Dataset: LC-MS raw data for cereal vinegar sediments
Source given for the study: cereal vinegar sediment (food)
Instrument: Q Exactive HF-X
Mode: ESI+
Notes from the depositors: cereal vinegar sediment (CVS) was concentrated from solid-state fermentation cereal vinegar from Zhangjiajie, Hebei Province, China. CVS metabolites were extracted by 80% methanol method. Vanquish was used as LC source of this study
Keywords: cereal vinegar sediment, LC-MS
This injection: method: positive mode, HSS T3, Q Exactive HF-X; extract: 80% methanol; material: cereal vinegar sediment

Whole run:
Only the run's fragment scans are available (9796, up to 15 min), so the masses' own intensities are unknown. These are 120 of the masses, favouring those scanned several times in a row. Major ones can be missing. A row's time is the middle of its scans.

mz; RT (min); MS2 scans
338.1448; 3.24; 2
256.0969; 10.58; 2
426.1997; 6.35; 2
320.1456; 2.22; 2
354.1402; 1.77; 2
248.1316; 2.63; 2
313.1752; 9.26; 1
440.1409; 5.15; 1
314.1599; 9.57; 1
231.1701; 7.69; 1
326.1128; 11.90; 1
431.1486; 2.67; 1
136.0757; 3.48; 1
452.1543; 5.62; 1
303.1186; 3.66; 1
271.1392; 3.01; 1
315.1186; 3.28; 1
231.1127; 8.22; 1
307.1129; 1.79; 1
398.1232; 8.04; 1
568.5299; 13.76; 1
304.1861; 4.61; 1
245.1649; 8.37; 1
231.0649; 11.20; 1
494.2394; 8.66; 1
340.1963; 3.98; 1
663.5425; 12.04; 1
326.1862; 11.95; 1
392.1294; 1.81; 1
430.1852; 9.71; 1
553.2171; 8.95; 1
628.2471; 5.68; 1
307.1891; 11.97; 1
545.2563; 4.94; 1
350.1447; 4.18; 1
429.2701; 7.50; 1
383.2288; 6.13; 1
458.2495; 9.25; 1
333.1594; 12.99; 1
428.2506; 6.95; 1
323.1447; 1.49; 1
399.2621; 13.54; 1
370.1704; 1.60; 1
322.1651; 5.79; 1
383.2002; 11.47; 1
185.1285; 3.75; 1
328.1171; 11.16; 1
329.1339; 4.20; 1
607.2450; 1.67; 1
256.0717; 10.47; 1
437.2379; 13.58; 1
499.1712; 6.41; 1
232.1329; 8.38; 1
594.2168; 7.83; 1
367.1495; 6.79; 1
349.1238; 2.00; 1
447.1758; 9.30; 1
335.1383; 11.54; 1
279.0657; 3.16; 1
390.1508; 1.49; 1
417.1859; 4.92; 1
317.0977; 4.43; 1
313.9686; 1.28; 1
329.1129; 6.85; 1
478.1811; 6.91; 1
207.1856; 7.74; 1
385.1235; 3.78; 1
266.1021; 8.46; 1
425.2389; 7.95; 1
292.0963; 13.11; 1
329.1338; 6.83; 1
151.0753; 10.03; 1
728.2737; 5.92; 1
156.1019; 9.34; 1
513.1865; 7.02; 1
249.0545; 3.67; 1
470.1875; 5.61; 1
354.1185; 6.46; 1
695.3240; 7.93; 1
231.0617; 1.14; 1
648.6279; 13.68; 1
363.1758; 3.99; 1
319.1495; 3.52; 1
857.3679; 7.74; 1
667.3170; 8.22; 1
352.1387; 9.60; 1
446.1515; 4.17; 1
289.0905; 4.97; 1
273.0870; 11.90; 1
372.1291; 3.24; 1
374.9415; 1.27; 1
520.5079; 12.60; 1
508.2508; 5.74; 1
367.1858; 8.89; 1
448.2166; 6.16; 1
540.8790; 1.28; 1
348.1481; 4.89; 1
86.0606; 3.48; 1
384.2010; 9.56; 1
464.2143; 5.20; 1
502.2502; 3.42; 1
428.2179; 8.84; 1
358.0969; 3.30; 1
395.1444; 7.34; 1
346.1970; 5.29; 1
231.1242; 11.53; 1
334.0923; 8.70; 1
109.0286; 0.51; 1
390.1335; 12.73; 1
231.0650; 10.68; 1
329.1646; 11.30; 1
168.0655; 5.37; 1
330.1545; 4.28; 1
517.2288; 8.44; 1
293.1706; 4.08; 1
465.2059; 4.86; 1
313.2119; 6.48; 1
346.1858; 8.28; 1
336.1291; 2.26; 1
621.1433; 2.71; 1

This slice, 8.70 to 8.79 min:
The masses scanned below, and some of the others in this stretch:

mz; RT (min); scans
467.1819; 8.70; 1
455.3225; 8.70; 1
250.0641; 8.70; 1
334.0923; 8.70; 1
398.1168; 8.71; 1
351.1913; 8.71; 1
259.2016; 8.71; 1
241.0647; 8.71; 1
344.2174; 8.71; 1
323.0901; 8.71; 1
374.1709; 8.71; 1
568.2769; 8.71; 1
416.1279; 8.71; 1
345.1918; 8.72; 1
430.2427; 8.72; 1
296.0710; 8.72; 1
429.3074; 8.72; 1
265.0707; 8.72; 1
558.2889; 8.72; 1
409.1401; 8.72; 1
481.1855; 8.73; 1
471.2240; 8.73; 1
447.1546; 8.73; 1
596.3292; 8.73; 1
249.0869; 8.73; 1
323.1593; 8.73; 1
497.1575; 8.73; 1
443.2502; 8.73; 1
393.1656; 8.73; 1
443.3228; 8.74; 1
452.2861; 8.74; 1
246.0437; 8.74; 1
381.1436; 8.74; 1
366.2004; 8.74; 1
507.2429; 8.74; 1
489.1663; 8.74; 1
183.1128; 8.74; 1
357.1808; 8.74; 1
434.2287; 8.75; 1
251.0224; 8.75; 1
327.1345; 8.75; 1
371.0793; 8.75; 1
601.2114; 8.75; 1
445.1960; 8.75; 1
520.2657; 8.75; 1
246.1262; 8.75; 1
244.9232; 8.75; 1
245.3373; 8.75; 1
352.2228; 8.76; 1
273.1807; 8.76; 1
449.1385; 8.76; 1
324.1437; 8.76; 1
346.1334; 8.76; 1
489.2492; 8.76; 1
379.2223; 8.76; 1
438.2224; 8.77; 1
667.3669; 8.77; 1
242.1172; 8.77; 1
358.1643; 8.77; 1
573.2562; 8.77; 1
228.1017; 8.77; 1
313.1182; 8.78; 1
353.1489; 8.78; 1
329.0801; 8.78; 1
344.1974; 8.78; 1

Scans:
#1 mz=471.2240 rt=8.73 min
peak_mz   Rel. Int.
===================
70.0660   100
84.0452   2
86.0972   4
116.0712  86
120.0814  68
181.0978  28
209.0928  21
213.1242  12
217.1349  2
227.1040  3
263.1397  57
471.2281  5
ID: Ion C24H31N4O6+, likely [M+H]+ of C24H30N4O6; structure open. Likely class: Polypeptides.
Peak assignments:
  m/z 70.0660 C4H8N+
  m/z 86.0972 C5H12N+
  m/z 116.0712 C5H10NO2+
  m/z 120.0814 C8H10N+
  m/z 181.0978 C9H13N2O2+
  m/z 209.0928 C10H13N2O3+
  m/z 213.1242 C10H17N2O3+
  m/z 263.1397 C14H19N2O3+
  m/z 471.2281 precursor
Chance of each structure:
  O=C1CCC(C(=O)N2CCCC2C(=O)NC(Cc2ccccc2)C(=O)N2CCCC2C(=O)O)N1 as [M+H]+ (in silico) 0.07
  O=C1CCC(C(=O)N2CCCC2C(=O)N2CCCC2C(=O)NC(Cc2ccccc2)C(=O)O)N1 as [M+H]+ (in silico) 0.05
  NC(CCC(=O)O)C(=O)N1CCCC1C(=O)NC(Cc1ccccc1)C(=O)N1CCCC1C(=O)O as [M+H-H2O]+ (in silico) 0.03
  something else 0.85

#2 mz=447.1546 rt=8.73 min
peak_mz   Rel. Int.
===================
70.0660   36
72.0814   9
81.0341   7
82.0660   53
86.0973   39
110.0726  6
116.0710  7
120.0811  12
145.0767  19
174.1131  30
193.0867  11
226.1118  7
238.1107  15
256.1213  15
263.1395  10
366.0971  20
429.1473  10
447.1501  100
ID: Losses from the precursor: H2O to 429.1473. Tentative formulas, best first: C25H23N2O6+, score 0.85; C17H27N4O8S+, score 0.11. If right, neutral C25H22N2O6, [M+H]+. Under C25H23N2O6+: fragment formulas: 429.1473 C25H21N2O5+, 193.0867 C11H13O3+, 145.0767 C9H9N2+, 120.0811 C8H10N+, 116.0710 C5H10NO2+, 86.0973 C5H12N+, 82.0660 C5H8N+, 81.0341 C5H5O+, 72.0814 C4H10N+, 70.0660 C4H8N+. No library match.

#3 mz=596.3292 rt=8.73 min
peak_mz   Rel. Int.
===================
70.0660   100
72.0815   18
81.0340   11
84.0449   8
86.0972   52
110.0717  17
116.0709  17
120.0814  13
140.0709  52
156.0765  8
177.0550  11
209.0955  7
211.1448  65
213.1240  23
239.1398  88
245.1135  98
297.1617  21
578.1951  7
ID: Small ions: 140.0709 C7H10NO2+, 120.0814 C8H10N+, 116.0709 C5H10NO2+, 110.0717 C5H8N3+, 86.0972 C5H12N+, 84.0449 C4H6NO+, 81.0340 C5H5O+, 72.0815 C4H10N+, 70.0660 C4H8N+. Possible markers: 110.0717 (histidine immonium), 86.0972 (leucine or isoleucine immonium), 70.0660 (proline immonium). Tentative formulas, best first: C28H46N5O9+, score 0.09. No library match.

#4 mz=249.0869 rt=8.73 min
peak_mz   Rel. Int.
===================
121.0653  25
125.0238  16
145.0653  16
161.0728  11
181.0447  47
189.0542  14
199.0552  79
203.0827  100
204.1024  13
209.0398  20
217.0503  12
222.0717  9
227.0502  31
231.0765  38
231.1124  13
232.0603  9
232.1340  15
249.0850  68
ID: Losses from the precursor: H2O to 231.0765, CH2O2 to 203.0827. Small ions: 125.0238 C6H5O3+, 121.0653 C8H9O+. No formula scored well. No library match.

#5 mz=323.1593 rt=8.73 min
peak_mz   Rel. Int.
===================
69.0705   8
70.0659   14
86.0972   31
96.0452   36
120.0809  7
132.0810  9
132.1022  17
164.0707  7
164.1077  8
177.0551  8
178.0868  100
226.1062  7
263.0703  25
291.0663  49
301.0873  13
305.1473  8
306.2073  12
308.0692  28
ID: Tentative composition C16H23N2O5+. This spectrum alone may not be enough to confirm it.
Peak assignments:
  m/z 69.0705 C5H9+
  m/z 70.0659 C4H8N+
  m/z 86.0972 C5H12N+
  m/z 96.0452 C5H6NO+
  m/z 120.0809 C8H10N+
  m/z 132.0810 C9H10N+
  m/z 132.1022 C6H14NO2+
  m/z 164.0707 C9H10NO2+
  m/z 164.1077 C10H14NO+
  m/z 177.0551 C10H9O3+
  m/z 178.0868 C10H12NO2+

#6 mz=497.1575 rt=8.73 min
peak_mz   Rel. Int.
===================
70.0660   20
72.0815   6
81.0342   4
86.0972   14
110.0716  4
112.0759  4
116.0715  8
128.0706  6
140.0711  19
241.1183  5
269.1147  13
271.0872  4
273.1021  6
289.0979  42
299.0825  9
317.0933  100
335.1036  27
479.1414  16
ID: Small ions: 140.0711 C7H10NO2+, 116.0715 C5H10NO2+, 86.0972 C5H12N+, 72.0815 C4H10N+, 70.0660 C4H8N+. Possible markers: 70.0660 (proline immonium). No formula scored well. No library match.

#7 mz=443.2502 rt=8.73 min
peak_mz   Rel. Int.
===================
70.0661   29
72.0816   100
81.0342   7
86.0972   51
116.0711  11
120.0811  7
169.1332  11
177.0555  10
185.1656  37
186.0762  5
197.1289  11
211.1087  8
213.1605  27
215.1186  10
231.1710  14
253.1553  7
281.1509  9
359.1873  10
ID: Tentative composition C20H35N4O7+.
Peak assignments:
  m/z 70.0661 C4H8N+
  m/z 72.0816 C4H10N+
  m/z 81.0342 C5H5O+
  m/z 86.0972 C5H12N+
  m/z 116.0711 C5H10NO2+
  m/z 120.0811 C8H10N+
  m/z 177.0555 C10H9O3+
  m/z 185.1656 C10H21N2O+
  m/z 186.0762 C8H12NO4+
  m/z 197.1289 C10H17N2O2+
  m/z 211.1087 C10H15N2O3+
  m/z 213.1605 C11H21N2O2+
  m/z 215.1186 C13H15N2O+
  m/z 231.1710 C11H23N2O3+
  m/z 253.1553 C13H21N2O3+
  m/z 281.1509 C14H21N2O4+

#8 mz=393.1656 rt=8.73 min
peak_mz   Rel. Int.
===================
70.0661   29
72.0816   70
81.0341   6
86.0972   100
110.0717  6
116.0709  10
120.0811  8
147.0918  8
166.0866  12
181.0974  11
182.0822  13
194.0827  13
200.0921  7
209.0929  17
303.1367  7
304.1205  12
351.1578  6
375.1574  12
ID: Ion C19H25N2O7+, likely [M+H]+ of C19H24N2O7; structure open. Likely class: Carboxylic acids and derivatives.
Peak assignments:
  m/z 70.0661 C4H8N+
  m/z 72.0816 C4H10N+
  m/z 81.0341 C5H5O+
  m/z 86.0972 C5H12N+
  m/z 116.0709 C5H10NO2+
  m/z 120.0811 C8H10N+
  m/z 147.0918 C9H11N2+
  m/z 166.0866 C9H12NO2+
  m/z 181.0974 C9H13N2O2+
  m/z 182.0822 C9H12NO3+
  m/z 194.0827 C10H12NO3+
  m/z 200.0921 C9H14NO4+
  m/z 209.0929 C10H13N2O3+
  m/z 304.1205 C16H18NO5+ (loss of C3H7NO2)
  m/z 351.1578 C17H23N2O6+ (loss of C2H2O)
  m/z 375.1574 C19H23N2O6+ (loss of H2O)

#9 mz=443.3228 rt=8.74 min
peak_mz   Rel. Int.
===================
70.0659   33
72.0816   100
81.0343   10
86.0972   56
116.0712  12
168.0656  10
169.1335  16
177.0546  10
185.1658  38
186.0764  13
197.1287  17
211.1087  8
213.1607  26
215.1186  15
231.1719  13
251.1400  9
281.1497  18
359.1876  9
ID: Small ions: 116.0712 C5H10NO2+, 86.0972 C5H12N+, 81.0343 C5H5O+, 72.0816 C4H10N+, 70.0659 C4H8N+. Possible markers: 86.0972 (leucine or isoleucine immonium), 70.0659 (proline immonium). Tentative formulas, best first: C22H43N4O5+, score 0.31. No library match.

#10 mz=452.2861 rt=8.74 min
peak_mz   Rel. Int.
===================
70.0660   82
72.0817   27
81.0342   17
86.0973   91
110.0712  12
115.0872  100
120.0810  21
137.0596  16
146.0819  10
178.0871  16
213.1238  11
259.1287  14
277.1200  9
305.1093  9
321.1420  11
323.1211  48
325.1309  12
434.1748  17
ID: Tentative composition C22H38N5O5+.
Peak assignments:
  m/z 70.0660 C4H8N+
  m/z 72.0817 C4H10N+
  m/z 81.0342 C5H5O+
  m/z 86.0973 C5H12N+
  m/z 110.0712 C5H8N3+
  m/z 115.0872 C5H11N2O+
  m/z 120.0810 C8H10N+
  m/z 137.0596 C8H9O2+
  m/z 146.0819 C6H12NO3+
  m/z 178.0871 C10H12NO2+
  m/z 213.1238 C10H17N2O3+
  m/z 259.1287 C9H17N5O4+•
  m/z 277.1200 C14H17N2O4+

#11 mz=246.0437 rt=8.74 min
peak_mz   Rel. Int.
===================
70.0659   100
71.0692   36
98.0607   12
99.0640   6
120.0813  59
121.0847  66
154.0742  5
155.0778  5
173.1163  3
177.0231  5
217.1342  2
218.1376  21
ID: Small ions: 120.0813 C8H10N+, 98.0607 C5H8NO+, 70.0659 C4H8N+. Possible markers: 120.0813 (phenylalanine immonium), 70.0659 (proline immonium). No formula scored well. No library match.

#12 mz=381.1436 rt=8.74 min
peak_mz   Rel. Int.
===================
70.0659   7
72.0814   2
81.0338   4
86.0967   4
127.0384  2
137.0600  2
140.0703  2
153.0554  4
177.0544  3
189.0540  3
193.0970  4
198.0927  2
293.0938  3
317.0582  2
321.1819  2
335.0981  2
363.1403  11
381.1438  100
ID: Small ions: 153.0554 C8H9O3+, 86.0967 C5H12N+, 81.0338 C5H5O+, 72.0814 C4H10N+, 70.0659 C4H8N+. Possible markers: 86.0967 (leucine or isoleucine immonium), 70.0659 (proline immonium). No formula scored well. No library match.

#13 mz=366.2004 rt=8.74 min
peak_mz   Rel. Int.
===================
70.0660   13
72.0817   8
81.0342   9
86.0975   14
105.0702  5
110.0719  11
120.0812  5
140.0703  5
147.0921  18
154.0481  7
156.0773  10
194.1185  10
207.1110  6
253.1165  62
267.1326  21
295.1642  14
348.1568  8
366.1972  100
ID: Small ions: 156.0773 C6H10N3O2+, 147.0921 C9H11N2+, 120.0812 C8H10N+, 110.0719 C5H8N3+, 105.0702 C8H9+, 81.0342 C5H5O+, 72.0817 C4H10N+, 70.0660 C4H8N+. Possible markers: 110.0719 (histidine immonium), 70.0660 (proline immonium). No formula scored well. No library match.

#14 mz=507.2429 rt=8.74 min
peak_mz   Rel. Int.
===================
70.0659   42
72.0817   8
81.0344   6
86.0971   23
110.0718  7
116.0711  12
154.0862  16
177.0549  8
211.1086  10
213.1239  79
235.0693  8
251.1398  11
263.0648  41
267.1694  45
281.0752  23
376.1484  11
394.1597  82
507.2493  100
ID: Small ions: 116.0711 C5H10NO2+, 110.0718 C5H8N3+, 86.0971 C5H12N+, 81.0344 C5H5O+, 72.0817 C4H10N+, 70.0659 C4H8N+. Possible markers: 86.0971 (leucine or isoleucine immonium), 70.0659 (proline immonium). No formula scored well. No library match.

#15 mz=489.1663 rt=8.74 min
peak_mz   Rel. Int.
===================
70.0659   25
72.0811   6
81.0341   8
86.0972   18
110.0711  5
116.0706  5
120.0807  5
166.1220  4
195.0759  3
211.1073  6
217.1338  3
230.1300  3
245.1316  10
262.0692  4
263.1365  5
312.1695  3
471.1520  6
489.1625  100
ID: Small ions: 120.0807 C8H10N+, 116.0706 C5H10NO2+, 86.0972 C5H12N+, 81.0341 C5H5O+, 72.0811 C4H10N+, 70.0659 C4H8N+. Possible markers: 120.0807 (phenylalanine immonium), 86.0972 (leucine or isoleucine immonium), 70.0659 (proline immonium). No formula scored well. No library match.

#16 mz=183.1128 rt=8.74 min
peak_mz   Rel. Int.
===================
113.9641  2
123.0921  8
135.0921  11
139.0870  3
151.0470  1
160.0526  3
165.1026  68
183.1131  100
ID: Ion formula C9H15N2O2+; adduct and structure open.
Peak assignments:
  m/z 123.0921 C7H11N2+ (loss of C2H4O2)
  m/z 135.0921 C8H11N2+ (loss of CH4O2)
  m/z 139.0870 C7H11N2O+ (loss of C2H4O)
  m/z 165.1026 C9H13N2O+ (loss of H2O)
  m/z 183.1131 precursor

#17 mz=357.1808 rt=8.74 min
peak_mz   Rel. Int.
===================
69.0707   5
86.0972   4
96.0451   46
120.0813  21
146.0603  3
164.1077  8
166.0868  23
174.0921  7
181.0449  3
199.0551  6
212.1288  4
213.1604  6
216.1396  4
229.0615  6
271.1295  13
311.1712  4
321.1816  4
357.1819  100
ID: Ion formula C20H25N2O4+; adduct and structure open. Likely class: Carboxylic acids and derivatives.
Peak assignments:
  m/z 69.0707 C5H9+
  m/z 86.0972 C5H12N+
  m/z 96.0451 C5H6NO+
  m/z 120.0813 C8H10N+
  m/z 146.0603 C9H8NO+
  m/z 164.1077 C10H14NO+
  m/z 166.0868 C9H12NO2+
  m/z 174.0921 C11H12NO+
  m/z 212.1288 C11H18NO3+
  m/z 216.1396 C14H18NO+
  m/z 229.0615 C12H9N2O3+
  m/z 357.1819 precursor

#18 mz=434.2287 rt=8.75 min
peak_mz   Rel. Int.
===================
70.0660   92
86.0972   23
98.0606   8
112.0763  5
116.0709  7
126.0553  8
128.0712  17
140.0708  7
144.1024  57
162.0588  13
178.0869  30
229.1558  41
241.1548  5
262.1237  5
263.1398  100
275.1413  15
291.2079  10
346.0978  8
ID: Ion C22H32N3O6+, likely [M+H]+ of C22H31N3O6; structure open.
Peak assignments:
  m/z 70.0660 C4H8N+
  m/z 86.0972 C5H12N+
  m/z 98.0606 C5H8NO+
  m/z 112.0763 C6H10NO+
  m/z 116.0709 C5H10NO2+
  m/z 126.0553 C6H8NO2+
  m/z 128.0712 C6H10NO2+
  m/z 140.0708 C7H10NO2+
  m/z 144.1024 C7H14NO2+
  m/z 178.0869 C10H12NO2+
  m/z 229.1558 C11H21N2O3+
  m/z 241.1548 C12H21N2O3+
  m/z 263.1398 C14H19N2O3+
  m/z 275.1413 C15H19N2O3+
  m/z 291.2079 C17H27N2O2+

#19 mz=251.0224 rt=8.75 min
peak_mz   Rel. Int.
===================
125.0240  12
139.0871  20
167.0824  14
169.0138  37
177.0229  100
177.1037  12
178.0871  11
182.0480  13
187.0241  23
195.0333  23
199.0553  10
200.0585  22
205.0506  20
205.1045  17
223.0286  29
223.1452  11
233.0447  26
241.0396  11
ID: Losses from the precursor: CO to 223.0286, C2H2O3 to 177.0229. Small ions: 125.0240 C6H5O3+. Tentative formulas, best first: C8H11O7S+, score 0.23. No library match.

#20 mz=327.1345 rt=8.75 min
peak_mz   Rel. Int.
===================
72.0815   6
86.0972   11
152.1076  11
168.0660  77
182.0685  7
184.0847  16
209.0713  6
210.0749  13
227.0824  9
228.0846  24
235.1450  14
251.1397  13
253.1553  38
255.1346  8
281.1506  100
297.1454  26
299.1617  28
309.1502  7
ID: Small ions: 168.0660 C8H10NO3+, 152.1076 C9H14NO+, 86.0972 C5H12N+, 72.0815 C4H10N+. No formula scored well. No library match.

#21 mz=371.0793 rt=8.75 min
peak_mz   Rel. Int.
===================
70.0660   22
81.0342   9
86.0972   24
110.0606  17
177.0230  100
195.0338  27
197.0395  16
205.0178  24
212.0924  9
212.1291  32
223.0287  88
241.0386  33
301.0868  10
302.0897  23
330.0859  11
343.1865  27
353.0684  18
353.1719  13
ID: Tentative composition C19H16ClN2O4+.
Peak assignments:
  m/z 70.0660 C4H8N+
  m/z 81.0342 C5H5O+
  m/z 110.0606 C6H8NO+
  m/z 177.0230 C9H6ClN2+
  m/z 195.0338 C9H8ClN2O+
  m/z 205.0178 C10H6ClN2O+
  m/z 223.0287 C10H8ClN2O2+
  m/z 241.0386 C10H10ClN2O3+

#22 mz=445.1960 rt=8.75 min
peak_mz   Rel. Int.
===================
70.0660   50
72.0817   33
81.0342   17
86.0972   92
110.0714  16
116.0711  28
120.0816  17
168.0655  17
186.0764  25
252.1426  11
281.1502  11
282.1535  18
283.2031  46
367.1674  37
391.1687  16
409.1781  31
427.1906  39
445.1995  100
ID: Losses from the precursor: 2 H2O to 409.1781. Small ions: 120.0816 C8H10N+, 116.0711 C5H10NO2+, 110.0714 C5H8N3+, 86.0972 C5H12N+, 81.0342 C5H5O+, 72.0817 C4H10N+, 70.0660 C4H8N+. Possible markers: 120.0816 (phenylalanine immonium), 110.0714 (histidine immonium), 86.0972 (leucine or isoleucine immonium). No formula scored well. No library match.

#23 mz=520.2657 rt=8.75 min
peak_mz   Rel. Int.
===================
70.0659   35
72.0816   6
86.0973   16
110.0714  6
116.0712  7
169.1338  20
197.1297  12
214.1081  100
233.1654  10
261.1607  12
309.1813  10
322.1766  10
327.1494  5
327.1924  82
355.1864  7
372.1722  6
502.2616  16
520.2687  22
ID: Ion C26H38N3O8+, likely [M+H]+ of C26H37N3O8; structure open.
Peak assignments:
  m/z 70.0659 C4H8N+
  m/z 72.0816 C4H10N+
  m/z 86.0973 C5H12N+
  m/z 110.0714 C5H8N3+
  m/z 116.0712 C5H10NO2+
  m/z 169.1338 C9H17N2O+
  m/z 197.1297 C10H17N2O2+
  m/z 214.1081 C10H16NO4+
  m/z 233.1654 C14H21N2O+
  m/z 261.1607 C15H21N2O2+
  m/z 309.1813 C16H25N2O4+
  m/z 322.1766 C16H24N3O4+
  m/z 327.1924 C16H27N2O5+
  m/z 372.1722 C23H22N3O2+
  m/z 520.2687 precursor

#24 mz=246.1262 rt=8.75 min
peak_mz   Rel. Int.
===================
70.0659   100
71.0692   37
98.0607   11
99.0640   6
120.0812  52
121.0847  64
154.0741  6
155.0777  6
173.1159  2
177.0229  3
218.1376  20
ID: Small ions: 120.0812 C8H10N+, 98.0607 C5H8NO+, 70.0659 C4H8N+. Possible markers: 120.0812 (phenylalanine immonium), 70.0659 (proline immonium). No formula scored well. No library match.

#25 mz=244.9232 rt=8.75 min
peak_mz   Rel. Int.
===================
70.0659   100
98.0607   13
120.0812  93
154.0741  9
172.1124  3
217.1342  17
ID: No formula scored well. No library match.

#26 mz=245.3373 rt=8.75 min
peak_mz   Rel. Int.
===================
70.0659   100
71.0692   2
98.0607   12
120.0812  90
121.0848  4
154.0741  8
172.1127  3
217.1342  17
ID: No formula scored well. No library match.

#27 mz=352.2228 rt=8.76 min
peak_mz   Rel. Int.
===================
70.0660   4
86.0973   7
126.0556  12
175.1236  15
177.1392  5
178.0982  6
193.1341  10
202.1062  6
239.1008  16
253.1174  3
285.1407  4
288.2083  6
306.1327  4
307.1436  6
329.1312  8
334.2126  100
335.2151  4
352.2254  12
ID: Ion C18H30N3O4+, likely [M+H]+ of C18H29N3O4; structure open.

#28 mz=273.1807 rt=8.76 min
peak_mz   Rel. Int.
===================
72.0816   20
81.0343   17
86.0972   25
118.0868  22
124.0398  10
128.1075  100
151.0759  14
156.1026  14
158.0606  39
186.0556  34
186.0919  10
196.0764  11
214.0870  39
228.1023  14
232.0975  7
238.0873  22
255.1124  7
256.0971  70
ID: Ion C13H25N2O4+, likely [M+H]+ of C13H24N2O4; structure open.

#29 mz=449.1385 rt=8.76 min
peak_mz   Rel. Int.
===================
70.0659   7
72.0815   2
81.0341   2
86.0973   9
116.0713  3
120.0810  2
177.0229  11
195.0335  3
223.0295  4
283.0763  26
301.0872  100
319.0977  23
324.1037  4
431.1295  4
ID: Small ions: 86.0973 C5H12N+, 70.0659 C4H8N+. Tentative formulas, best first: C21H25N2O7S+, score 0.12. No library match.

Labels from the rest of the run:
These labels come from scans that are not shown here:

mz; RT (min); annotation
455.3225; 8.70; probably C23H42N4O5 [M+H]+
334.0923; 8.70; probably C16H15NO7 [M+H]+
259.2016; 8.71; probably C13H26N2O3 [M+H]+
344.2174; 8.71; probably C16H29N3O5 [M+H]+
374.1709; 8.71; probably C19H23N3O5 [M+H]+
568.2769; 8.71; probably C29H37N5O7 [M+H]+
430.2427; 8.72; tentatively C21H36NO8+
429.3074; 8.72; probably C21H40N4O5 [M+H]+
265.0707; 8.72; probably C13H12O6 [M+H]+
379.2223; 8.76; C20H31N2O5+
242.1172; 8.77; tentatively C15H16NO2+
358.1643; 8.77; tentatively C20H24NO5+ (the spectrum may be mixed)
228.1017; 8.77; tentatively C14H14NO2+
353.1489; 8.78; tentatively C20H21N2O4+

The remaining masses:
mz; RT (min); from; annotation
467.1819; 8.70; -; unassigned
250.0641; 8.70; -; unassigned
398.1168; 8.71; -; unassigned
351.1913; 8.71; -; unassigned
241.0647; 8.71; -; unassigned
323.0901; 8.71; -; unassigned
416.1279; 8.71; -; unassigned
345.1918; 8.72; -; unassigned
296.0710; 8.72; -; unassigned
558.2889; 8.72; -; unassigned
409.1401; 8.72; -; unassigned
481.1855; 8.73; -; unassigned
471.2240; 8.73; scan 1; probably C24H30N4O6 [M+H]+
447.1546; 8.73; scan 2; unassigned
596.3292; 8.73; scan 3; unassigned
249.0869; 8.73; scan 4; unassigned
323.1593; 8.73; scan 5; tentatively C16H23N2O5+
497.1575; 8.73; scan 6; unassigned
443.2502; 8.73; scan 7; tentatively C20H35N4O7+
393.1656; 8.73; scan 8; probably C19H24N2O7 [M+H]+
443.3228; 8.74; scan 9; unassigned
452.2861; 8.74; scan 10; tentatively C22H38N5O5+
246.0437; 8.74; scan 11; unassigned
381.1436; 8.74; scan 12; unassigned
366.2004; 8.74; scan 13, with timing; probably [M+Na]+ of the molecule that gives 344.2174 (C16H29N3O5)
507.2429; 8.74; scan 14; unassigned
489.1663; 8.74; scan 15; unassigned
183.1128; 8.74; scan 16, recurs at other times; C9H15N2O2+ (perhaps background, or a peak's tail)
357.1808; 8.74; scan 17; C20H25N2O4+
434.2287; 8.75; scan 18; probably C22H31N3O6 [M+H]+
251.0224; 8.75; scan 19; unassigned
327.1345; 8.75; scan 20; unassigned
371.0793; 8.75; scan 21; tentatively C19H16ClN2O4+
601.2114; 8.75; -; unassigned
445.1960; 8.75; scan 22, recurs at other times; unassigned (perhaps background, or a peak's tail)
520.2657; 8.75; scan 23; probably C26H37N3O8 [M+H]+
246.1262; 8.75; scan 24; unassigned
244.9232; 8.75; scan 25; unassigned
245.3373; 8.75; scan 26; unassigned
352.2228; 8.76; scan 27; probably C18H29N3O4 [M+H]+
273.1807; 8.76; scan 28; probably C13H24N2O4 [M+H]+
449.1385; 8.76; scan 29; unassigned
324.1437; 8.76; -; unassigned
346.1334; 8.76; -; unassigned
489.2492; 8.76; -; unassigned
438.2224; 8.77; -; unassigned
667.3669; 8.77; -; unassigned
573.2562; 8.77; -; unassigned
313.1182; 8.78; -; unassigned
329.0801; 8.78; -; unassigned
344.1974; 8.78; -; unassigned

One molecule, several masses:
- At 8.71 min, 2 masses probably come from one molecule, C16H29N3O5: 344.2174 [M+H]+ and 366.2004 [M+Na]+.